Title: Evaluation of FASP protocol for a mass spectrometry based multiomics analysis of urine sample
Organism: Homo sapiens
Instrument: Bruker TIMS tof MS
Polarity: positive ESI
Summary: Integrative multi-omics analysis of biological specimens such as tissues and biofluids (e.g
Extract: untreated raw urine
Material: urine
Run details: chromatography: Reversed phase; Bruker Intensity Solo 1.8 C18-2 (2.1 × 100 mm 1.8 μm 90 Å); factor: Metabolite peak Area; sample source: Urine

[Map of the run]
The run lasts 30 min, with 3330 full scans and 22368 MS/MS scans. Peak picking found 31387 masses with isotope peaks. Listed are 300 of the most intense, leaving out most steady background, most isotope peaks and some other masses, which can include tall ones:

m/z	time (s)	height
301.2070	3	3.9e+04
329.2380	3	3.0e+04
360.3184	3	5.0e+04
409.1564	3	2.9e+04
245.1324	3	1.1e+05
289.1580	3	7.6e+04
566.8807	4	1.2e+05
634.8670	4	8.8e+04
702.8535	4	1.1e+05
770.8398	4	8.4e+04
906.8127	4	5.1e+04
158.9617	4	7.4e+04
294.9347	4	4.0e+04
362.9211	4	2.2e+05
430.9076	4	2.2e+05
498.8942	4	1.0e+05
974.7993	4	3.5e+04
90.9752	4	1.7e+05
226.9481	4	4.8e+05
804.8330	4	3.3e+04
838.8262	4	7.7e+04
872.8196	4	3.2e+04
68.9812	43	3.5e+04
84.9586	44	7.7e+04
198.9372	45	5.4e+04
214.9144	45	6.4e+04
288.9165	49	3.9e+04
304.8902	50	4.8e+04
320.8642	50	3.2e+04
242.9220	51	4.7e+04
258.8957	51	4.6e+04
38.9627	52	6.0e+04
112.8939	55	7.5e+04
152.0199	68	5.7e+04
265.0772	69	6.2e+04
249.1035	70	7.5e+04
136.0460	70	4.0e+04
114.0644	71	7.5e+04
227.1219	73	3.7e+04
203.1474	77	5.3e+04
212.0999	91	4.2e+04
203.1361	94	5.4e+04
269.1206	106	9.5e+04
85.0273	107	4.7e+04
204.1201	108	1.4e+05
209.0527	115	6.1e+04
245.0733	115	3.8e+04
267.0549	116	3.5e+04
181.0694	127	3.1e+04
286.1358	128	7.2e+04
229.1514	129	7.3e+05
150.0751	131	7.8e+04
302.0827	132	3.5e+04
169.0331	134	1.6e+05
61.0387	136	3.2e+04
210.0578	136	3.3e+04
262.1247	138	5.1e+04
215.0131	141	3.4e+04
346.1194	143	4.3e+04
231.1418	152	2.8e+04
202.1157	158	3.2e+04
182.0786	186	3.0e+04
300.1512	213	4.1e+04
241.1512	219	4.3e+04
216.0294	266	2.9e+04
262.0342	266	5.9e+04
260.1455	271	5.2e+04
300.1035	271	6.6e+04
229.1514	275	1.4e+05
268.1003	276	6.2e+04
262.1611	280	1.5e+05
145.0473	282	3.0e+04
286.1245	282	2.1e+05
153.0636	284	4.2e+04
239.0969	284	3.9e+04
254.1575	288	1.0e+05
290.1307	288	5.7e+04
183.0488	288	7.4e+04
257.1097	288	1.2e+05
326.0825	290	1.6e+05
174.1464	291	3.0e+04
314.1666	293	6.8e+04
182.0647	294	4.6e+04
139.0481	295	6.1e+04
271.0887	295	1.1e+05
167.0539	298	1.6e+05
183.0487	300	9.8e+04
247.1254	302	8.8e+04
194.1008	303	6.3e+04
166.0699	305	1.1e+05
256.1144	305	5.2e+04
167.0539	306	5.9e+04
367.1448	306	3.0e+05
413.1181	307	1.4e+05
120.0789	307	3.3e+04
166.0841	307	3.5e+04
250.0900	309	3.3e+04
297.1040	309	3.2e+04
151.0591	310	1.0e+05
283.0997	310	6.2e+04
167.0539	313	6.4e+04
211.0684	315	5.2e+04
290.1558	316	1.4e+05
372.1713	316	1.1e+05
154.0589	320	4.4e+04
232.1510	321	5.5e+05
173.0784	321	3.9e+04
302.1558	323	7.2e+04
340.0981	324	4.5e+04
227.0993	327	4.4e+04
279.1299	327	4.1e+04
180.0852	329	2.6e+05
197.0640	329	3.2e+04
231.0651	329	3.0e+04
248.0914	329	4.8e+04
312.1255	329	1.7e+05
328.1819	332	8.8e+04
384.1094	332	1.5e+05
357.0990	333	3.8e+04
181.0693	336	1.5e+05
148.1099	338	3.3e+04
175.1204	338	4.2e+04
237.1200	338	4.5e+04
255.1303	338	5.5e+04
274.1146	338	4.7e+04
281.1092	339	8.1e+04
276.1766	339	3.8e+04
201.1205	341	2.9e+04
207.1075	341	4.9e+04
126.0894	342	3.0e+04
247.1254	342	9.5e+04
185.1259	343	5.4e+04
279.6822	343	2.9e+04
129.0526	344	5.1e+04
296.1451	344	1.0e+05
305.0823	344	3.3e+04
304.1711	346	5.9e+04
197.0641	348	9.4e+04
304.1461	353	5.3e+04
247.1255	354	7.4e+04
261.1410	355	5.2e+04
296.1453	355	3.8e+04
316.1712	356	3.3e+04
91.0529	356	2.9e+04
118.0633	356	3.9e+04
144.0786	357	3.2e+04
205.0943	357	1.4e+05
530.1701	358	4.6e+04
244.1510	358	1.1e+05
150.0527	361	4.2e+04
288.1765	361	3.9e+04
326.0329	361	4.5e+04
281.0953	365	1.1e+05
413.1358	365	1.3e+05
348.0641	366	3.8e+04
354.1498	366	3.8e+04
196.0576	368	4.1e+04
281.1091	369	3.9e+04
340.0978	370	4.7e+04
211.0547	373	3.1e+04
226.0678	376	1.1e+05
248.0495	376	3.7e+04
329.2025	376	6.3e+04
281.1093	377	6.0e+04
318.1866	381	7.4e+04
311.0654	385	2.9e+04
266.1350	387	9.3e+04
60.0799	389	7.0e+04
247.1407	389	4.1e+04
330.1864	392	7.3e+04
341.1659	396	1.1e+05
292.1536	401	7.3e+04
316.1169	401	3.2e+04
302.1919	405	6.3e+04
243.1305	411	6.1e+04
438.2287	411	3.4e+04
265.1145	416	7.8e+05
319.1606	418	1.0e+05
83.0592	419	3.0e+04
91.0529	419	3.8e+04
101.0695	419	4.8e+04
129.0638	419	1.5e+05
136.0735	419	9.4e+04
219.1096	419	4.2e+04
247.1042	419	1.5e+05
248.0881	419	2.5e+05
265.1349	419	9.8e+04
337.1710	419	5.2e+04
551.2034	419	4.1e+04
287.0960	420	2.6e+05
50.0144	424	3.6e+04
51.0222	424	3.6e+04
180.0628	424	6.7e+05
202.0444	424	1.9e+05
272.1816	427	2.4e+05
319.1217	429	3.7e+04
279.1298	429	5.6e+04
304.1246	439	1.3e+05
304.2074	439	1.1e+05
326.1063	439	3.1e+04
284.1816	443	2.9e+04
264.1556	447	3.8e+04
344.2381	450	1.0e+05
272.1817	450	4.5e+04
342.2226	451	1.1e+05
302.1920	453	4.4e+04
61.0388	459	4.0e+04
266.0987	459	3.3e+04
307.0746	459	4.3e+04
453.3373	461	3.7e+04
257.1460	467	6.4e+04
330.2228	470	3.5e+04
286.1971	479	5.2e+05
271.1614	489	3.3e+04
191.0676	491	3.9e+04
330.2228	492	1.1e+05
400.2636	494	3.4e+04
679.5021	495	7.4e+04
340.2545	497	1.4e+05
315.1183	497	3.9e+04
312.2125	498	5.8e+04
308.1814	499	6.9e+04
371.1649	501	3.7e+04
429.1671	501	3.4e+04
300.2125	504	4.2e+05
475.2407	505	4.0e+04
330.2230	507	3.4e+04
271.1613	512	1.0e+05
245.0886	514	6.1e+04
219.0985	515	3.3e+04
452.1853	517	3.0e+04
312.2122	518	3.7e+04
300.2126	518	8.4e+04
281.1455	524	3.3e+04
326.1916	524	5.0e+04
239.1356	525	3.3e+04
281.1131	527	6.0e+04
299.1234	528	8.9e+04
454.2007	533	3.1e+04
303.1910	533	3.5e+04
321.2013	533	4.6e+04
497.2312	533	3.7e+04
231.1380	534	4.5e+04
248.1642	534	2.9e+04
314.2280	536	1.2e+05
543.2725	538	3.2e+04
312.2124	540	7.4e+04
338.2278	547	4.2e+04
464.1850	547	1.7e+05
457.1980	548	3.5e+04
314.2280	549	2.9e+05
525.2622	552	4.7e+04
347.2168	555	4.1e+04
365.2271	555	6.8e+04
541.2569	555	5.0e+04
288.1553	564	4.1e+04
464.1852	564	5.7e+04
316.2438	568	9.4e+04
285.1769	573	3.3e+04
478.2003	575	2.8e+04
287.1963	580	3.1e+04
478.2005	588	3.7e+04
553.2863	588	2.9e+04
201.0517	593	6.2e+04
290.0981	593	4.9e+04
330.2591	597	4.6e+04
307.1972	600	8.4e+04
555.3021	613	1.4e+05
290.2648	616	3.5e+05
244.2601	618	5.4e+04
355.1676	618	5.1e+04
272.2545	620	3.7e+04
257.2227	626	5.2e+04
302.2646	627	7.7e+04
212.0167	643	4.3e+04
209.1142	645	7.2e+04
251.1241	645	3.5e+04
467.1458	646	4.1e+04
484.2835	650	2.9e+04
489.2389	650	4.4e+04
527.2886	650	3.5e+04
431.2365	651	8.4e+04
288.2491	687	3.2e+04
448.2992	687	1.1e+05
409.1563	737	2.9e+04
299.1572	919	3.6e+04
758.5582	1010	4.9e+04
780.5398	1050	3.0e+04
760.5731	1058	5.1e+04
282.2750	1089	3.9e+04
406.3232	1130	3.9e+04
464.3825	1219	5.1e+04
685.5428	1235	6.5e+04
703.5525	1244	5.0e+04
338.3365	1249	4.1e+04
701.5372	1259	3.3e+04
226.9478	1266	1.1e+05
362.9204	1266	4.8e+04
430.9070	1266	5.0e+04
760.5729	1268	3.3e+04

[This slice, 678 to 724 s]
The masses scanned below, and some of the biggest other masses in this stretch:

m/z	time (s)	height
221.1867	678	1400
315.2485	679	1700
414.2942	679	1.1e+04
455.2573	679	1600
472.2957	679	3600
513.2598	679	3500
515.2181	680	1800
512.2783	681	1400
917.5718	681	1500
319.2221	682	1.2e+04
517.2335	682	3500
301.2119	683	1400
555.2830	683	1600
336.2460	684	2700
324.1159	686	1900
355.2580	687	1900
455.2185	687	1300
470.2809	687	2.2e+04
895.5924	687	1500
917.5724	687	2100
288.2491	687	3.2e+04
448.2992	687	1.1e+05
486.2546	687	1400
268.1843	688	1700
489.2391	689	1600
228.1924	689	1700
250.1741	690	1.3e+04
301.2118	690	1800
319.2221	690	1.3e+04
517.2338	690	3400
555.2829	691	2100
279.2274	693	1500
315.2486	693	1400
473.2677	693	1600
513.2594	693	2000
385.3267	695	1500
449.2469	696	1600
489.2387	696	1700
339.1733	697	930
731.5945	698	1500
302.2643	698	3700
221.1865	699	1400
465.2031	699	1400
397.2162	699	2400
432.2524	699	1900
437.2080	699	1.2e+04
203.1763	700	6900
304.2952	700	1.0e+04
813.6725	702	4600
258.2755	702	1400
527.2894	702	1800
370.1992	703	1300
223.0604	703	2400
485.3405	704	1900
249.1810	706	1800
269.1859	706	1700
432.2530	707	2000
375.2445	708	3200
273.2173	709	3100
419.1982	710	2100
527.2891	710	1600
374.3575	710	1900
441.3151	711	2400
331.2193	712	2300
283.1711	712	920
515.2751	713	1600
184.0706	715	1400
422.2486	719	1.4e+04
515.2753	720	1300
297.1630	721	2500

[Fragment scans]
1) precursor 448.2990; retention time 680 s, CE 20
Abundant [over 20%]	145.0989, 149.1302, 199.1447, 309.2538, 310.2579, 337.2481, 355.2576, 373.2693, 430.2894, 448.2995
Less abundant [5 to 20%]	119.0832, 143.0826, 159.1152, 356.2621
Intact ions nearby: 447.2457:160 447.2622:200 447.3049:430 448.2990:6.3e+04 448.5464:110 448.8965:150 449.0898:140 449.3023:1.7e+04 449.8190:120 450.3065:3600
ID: Likely formula C26H41NO5 ([M+H]+, ion C26H42NO5+). Confidence 0.94. Likely class: Steroids and steroid derivatives.
Ranked candidates for C26H41NO5 [M+H]+: CC(CCC(=O)NCC(=O)O)C1CCC2C3CCC4CC(O)CCC4(C)C3CC(=O)C12C (in silico) 15%; 7-oxo-glycolithocholate, CC(CCC(=O)NCC(=O)O)C1CCC2C3C(=O)CC4CC(O)CCC4(C)C3CCC12C 3%; something else 82%

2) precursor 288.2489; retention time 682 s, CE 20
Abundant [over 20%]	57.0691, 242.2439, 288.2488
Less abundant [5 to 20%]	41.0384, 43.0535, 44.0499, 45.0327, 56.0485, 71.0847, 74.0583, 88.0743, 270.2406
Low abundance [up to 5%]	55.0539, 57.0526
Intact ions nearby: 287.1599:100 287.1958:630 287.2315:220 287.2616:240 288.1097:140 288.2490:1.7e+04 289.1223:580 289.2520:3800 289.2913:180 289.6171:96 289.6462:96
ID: Fragments: 242.2439 C15H32NO+, 57.0691 C4H9+, 56.0485 C3H6N+, 41.0384 C3H5+. Likely formula C16H33NO3 ([M+H]+, ion C16H34NO3+). Confidence 0.95. Likely class: Carboxylic acids and derivatives.
Ranked candidates for C16H33NO3 [M+H]+: 2-[dodecyl(2-hydroxyethyl)amino]acetic acid, CCCCCCCCCCCCN(CCO)CC(=O)O 50%; something else 50%

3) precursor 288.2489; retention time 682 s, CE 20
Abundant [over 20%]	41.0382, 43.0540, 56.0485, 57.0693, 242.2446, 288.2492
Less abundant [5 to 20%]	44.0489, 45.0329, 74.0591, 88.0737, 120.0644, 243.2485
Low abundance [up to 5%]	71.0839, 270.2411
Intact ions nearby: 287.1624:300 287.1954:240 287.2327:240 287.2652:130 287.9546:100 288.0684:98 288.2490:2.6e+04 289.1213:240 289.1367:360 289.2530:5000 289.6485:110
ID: Peaks explained: 242.2446 C15H32NO+, 56.0485 C3H6N+, 43.0540 C3H7+. Likely formula C16H33NO3 ([M+H]+, ion C16H34NO3+). Confidence 0.96. Likely class: Carboxylic acids and derivatives.
Ranked candidates for C16H33NO3 [M+H]+: 2-[dodecyl(2-hydroxyethyl)amino]acetic acid, CCCCCCCCCCCCN(CCO)CC(=O)O 50%; something else 50%

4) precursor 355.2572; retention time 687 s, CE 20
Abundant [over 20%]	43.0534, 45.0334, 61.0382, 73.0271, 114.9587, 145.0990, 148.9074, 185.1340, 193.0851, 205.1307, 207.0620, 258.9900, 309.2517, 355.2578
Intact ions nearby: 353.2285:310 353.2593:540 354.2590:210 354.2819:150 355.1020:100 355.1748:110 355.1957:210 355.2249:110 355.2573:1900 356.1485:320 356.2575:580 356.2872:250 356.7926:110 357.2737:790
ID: Elutes with scan 1, which has this ion among its fragments, so it may be a piece broken off in the ion source. Going by this scan only: Neutral losses: CH2O2 to 309.2517. Best ion formula, uncertain: C24H35O2+. A better scan would help confirm this. Much of the strong signal is not assigned to this ion.

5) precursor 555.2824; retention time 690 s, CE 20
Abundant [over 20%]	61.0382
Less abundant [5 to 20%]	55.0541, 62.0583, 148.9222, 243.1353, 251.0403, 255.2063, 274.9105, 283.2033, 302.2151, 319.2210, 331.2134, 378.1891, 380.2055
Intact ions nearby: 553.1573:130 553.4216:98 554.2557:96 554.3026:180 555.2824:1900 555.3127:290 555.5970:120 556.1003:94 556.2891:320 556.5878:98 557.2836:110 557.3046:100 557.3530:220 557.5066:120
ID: Small ions: 62.0583 C2H8NO+, 55.0541 C4H7+.

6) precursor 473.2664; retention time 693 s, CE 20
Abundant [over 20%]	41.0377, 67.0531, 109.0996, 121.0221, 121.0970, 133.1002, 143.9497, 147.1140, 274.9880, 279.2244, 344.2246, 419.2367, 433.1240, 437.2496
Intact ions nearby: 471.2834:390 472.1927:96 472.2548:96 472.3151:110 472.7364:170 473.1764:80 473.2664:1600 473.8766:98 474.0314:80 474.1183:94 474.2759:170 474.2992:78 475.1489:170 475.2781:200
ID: Neutral losses: 2 H2O to 437.2496, 3 H2O to 419.2367, C5H7NO3 to 344.2246. Small ions: 41.0377 C3H5+.

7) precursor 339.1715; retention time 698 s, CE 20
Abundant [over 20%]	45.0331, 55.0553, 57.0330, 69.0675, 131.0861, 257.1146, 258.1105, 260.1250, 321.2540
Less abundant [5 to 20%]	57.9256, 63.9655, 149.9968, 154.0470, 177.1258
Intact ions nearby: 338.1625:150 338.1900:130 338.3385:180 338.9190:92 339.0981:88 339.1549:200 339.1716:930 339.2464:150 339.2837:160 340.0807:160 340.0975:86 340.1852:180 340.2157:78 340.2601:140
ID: Small ions: 57.0330 C3H5O+, 55.0553 C4H7+, 45.0331 C2H5O+.

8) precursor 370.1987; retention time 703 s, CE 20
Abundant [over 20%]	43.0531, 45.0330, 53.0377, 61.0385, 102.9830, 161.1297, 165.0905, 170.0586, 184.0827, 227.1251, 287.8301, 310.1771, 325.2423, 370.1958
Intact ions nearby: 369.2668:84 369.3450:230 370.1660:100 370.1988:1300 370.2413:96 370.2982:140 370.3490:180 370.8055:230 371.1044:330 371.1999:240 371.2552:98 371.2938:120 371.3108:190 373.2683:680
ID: Neutral losses: C2H4O2 to 310.1771. Small ions: 45.0330 C2H5O+, 43.0531 C3H7+.

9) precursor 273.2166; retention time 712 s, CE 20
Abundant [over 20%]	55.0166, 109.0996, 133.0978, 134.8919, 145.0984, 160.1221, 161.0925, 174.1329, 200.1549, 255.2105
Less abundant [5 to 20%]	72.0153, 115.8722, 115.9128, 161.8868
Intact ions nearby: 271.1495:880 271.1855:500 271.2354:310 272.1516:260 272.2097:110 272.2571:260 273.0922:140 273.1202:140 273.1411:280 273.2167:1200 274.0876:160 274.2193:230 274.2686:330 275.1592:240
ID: Best ion formula, uncertain: C19H29O+. A better scan would help confirm this. Much of the strong signal is not assigned to this ion.

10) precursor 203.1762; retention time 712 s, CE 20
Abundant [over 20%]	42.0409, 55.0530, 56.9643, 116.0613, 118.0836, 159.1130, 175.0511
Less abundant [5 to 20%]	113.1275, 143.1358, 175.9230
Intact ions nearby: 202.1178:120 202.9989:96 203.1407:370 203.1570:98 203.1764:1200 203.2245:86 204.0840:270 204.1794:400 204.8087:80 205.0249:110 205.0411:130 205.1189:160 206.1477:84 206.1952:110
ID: Best ion formula, uncertain: C15H23+. Possibly formed in the source. Much of the strong signal is not assigned to this ion.

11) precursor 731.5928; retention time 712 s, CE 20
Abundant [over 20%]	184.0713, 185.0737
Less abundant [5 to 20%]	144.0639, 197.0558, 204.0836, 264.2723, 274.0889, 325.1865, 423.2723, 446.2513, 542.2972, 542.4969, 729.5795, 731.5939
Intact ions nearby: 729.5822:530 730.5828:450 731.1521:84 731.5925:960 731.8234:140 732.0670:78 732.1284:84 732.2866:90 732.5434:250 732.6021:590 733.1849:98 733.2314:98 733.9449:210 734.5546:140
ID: Ion formula C41H84N2O6P+; adduct and structure open. Confidence 0.90. Likely class: Sphingolipids. A better scan would help confirm this.

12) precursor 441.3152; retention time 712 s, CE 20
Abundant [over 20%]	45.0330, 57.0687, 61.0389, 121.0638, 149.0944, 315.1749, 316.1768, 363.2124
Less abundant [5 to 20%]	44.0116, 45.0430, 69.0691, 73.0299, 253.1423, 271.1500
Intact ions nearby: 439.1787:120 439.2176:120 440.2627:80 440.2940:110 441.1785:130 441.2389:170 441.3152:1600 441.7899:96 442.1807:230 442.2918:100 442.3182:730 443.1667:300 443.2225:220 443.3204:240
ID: Small ions: 73.0299 C3H5O2+, 69.0691 C5H9+, 57.0687 C4H9+, 45.0330 C2H5O+.

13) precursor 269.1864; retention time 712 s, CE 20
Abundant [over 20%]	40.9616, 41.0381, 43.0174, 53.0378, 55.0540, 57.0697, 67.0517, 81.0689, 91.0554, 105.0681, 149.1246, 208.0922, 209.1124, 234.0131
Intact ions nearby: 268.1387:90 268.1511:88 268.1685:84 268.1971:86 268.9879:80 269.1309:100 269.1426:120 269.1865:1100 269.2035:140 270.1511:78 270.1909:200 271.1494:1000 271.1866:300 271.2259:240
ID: Small ions: 57.0697 C4H9+, 55.0540 C4H7+, 43.0174 C2H3O+, 41.0381 C3H5+. Tentative formulas, best first: C19H25O+, score 0.47.

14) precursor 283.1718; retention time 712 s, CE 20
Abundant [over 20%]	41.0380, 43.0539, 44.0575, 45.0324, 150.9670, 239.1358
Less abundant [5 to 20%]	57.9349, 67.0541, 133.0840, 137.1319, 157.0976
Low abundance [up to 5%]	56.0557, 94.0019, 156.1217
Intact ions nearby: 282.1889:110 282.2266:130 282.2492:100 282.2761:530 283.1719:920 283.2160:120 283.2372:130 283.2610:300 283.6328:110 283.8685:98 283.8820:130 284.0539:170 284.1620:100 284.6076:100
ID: Small ions: 45.0324 C2H5O+, 43.0539 C3H7+, 41.0380 C3H5+. Tentative formulas, best first: C12H27O7+, score 0.21. The spectrum may be mixed.

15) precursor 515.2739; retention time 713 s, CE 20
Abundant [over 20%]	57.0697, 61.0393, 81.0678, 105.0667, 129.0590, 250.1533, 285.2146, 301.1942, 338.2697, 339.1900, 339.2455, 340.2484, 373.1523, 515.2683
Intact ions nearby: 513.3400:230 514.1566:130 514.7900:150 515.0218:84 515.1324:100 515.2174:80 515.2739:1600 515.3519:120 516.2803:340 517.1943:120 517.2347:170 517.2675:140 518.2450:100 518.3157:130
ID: Neutral losses: C6H8O6 to 339.2455. Small ions: 57.0697 C4H9+.

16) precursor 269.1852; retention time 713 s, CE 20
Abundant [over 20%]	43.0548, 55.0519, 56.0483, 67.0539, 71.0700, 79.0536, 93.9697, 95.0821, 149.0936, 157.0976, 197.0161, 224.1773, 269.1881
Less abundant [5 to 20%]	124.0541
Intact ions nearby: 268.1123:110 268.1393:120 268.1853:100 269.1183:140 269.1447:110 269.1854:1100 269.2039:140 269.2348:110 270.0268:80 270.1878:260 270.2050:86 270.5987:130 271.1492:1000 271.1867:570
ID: Small ions: 56.0483 C3H6N+, 43.0548 C3H7+. Tentative formulas, best first: C14H25N2O3+, score 0.20.

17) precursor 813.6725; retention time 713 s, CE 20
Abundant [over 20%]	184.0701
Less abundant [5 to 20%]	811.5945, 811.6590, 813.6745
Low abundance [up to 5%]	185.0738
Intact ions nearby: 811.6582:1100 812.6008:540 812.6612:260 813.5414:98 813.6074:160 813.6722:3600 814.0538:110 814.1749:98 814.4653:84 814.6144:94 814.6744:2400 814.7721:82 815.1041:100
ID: Ion formula C47H94N2O6P+; adduct and structure open.

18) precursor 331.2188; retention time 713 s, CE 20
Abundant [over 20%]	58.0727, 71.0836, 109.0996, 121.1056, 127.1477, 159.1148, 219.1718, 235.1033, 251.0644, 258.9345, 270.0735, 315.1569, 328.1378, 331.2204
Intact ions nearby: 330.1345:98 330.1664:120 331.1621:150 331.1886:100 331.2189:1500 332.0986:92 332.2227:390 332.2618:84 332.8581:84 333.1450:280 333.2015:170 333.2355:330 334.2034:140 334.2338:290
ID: Small ions: 127.1477 C9H19+, 71.0836 C5H11+.

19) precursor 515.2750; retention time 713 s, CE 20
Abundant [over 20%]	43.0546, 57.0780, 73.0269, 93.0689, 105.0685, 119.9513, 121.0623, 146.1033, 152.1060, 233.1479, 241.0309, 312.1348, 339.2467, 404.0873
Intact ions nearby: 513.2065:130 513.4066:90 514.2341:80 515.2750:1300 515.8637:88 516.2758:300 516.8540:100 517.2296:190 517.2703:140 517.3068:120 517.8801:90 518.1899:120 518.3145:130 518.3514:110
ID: Neutral losses: C6H8O6 to 339.2467. Small ions: 73.0269 C3H5O2+, 43.0546 C3H7+.

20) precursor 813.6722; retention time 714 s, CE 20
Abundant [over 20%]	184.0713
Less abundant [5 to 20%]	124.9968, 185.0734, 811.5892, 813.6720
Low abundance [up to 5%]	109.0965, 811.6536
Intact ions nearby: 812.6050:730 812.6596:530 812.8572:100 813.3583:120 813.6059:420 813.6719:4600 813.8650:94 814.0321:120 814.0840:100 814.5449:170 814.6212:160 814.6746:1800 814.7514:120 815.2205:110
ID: Fragment formulas: 184.0713 C5H15NO4P+, 124.9968 C4HN2O3+. Likely the lipid SM 42:2;O2 (C47H93N2O6P, [M+H]+). Confidence 0.87.

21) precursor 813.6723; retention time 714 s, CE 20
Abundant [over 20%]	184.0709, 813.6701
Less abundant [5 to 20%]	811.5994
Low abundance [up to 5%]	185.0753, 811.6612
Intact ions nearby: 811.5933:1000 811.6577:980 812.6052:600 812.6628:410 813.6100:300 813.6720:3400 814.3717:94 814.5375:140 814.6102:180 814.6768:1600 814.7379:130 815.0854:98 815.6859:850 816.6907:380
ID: Likely the lipid SM 42:2;O2 (C47H93N2O6P, [M+H]+). Confidence 0.89.

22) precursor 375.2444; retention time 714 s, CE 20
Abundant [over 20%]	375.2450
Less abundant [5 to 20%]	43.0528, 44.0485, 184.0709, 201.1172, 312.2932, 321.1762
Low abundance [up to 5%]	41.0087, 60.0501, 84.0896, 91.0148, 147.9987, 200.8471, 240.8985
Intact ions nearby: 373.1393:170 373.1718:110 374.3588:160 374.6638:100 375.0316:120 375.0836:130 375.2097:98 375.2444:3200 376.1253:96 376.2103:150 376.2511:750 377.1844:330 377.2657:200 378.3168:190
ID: Small ions: 44.0485 C2H6N+, 43.0528 C3H7+.

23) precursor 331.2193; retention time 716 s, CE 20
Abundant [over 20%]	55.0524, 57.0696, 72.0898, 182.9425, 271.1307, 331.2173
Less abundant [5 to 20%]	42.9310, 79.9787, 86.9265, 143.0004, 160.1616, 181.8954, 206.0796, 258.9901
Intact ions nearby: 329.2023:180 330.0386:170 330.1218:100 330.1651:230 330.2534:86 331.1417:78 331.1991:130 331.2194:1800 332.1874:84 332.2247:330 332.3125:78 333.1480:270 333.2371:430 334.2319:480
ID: Small ions: 57.0696 C4H9+, 55.0524 C4H7+.

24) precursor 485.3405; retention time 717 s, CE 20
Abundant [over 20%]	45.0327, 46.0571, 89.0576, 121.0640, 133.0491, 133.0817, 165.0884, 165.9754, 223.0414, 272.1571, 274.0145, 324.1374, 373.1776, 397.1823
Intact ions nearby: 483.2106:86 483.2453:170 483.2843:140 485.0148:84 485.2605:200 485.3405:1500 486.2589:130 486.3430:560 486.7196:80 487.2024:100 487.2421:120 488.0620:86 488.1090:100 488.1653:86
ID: Best ion formula, uncertain: C27H49O7+. A better scan would help confirm this. Much of the strong signal is not assigned to this ion.

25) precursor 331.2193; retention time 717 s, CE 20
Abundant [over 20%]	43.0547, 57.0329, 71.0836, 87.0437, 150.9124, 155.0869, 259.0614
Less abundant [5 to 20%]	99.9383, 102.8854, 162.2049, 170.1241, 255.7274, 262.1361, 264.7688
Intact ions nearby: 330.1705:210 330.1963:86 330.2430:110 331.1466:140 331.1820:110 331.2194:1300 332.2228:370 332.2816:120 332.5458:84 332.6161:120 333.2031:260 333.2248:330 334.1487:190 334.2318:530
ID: Small ions: 87.0437 C4H7O2+, 71.0836 C5H11+, 57.0329 C3H5O+, 43.0547 C3H7+.

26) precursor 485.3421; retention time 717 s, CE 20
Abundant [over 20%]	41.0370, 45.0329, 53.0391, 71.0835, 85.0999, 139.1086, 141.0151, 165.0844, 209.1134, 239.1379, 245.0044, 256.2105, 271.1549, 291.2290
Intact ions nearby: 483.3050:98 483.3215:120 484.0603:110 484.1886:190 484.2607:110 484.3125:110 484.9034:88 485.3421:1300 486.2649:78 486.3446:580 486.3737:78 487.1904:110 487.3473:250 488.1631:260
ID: Best ion formula, uncertain: C27H49O7+. A better scan would help confirm this. Much of the strong signal is not assigned to this ion.

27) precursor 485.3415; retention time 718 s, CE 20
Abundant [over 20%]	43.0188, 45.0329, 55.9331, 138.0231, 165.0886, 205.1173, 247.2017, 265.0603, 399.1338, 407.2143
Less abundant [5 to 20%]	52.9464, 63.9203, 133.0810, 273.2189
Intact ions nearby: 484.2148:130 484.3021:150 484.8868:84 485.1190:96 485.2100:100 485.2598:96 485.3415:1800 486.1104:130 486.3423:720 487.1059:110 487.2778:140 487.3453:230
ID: Best ion formula, uncertain: C27H49O7+. A better scan would help confirm this.

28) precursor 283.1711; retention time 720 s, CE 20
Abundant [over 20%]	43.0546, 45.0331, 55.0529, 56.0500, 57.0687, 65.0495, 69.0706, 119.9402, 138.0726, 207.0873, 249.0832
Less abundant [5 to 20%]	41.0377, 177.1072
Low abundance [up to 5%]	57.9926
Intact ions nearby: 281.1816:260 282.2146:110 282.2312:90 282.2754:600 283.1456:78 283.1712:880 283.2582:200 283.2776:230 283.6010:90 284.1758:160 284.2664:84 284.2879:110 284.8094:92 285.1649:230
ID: Small ions: 69.0706 C5H9+, 56.0500 C3H6N+, 55.0529 C4H7+, 45.0331 C2H5O+, 43.0546 C3H7+. The spectrum may be mixed.

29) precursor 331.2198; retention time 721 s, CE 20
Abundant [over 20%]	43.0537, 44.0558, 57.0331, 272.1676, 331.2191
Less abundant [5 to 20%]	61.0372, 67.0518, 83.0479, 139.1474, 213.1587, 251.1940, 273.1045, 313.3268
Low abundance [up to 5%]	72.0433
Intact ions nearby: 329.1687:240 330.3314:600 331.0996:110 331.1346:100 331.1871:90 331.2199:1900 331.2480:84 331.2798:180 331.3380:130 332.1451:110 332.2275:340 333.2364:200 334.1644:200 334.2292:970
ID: Small ions: 139.1474 C10H19+, 72.0433 C3H6NO+, 57.0331 C3H5O+, 43.0537 C3H7+.

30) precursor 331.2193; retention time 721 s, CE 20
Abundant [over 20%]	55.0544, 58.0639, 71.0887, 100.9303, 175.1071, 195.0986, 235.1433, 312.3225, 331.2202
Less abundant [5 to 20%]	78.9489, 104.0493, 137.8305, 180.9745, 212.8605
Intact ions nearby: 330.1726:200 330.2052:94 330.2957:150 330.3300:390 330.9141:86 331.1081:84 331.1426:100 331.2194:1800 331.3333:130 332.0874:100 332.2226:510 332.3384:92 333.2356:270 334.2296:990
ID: Small ions: 58.0639 C3H8N+, 55.0544 C4H7+.

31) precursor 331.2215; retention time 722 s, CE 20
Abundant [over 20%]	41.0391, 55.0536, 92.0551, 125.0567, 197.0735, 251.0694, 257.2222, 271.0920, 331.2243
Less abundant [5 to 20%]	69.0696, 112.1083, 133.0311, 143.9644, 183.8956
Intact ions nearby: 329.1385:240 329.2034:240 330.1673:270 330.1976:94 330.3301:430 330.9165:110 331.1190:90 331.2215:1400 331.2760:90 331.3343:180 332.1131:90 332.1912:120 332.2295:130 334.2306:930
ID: Neutral losses: C2H2O3 to 257.2222. Small ions: 69.0696 C5H9+, 55.0536 C4H7+, 41.0391 C3H5+.

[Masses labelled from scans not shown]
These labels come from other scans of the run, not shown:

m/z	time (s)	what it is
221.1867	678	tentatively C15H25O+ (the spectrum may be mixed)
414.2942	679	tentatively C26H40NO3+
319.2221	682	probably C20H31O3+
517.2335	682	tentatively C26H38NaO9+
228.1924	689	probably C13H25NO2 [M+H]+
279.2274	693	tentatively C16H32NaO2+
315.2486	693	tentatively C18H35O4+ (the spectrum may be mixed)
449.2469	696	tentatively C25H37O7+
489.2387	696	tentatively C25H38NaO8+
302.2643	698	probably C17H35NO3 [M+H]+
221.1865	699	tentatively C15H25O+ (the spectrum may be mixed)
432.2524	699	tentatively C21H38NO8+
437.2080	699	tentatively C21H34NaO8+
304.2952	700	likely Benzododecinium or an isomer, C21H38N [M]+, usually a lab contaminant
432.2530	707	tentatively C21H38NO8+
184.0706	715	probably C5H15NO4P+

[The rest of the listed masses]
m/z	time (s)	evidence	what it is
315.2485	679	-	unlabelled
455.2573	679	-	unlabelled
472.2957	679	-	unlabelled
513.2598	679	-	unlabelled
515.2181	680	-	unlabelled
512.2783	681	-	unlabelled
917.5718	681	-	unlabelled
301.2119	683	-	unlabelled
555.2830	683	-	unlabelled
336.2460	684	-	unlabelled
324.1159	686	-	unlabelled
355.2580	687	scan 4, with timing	C24H35O2+, probably an in-source fragment of the molecule that gives 448.2992 (C26H41NO5)
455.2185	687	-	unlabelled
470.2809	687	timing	probably [M+Na]+ of the molecule that gives 448.2992 (C26H41NO5)
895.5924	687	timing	probably [2M+H]+ of the molecule that gives 448.2992 (C26H41NO5)
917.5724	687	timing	probably [2M+Na]+ of the molecule that gives 448.2992 (C26H41NO5)
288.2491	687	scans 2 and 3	probably C16H33NO3 [M+H]+
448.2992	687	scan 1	probably C26H41NO5 [M+H]+
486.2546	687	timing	probably [M+K]+ of the molecule that gives 448.2992 (C26H41NO5)
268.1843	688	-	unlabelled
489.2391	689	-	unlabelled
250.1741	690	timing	probably [M+Na]+ of the molecule that gives 228.1924 (C13H25NO2)
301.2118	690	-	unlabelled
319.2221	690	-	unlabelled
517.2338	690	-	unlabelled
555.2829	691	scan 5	unlabelled
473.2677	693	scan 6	unlabelled
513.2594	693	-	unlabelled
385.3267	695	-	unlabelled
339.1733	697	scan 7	unlabelled
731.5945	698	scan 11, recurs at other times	probably C41H84N2O6P+ (perhaps background, or a peak's tail)
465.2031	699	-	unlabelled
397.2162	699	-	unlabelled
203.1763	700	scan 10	tentatively C15H23+ (the spectrum may be mixed)
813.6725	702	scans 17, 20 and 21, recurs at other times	likely SM 42:2;O2, C47H93N2O6P [M+H]+ (perhaps background, or a peak's tail)
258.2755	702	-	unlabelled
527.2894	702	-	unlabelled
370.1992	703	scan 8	unlabelled
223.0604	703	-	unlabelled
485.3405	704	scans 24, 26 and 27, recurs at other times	tentatively C27H49O7+ (the spectrum may be mixed) (perhaps background, or a peak's tail)
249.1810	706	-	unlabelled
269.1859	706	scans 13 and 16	unlabelled
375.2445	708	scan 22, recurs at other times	unlabelled (perhaps background, or a peak's tail)
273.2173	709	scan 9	tentatively C19H29O+ (the spectrum may be mixed)
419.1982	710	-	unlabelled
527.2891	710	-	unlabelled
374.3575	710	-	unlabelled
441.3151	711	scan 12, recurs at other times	unlabelled (perhaps background, or a peak's tail)
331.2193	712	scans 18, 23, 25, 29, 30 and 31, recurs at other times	unlabelled (perhaps background, or a peak's tail)
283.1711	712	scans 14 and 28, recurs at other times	unlabelled (perhaps background, or a peak's tail)
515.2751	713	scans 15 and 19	unlabelled
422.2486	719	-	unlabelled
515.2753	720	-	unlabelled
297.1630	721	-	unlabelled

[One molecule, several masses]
- At 687 s, 6 masses probably come from one molecule, C26H41NO5: 448.2992 [M+H]+, 470.2809 [M+Na]+, 486.2546 [M+K]+, 895.5924 [2M+H]+, 917.5724 [2M+Na]+ and 355.2580 fragment.
- At 689 s, 2 masses probably come from one molecule, C13H25NO2: 228.1924 [M+H]+ and 250.1741 [M+Na]+.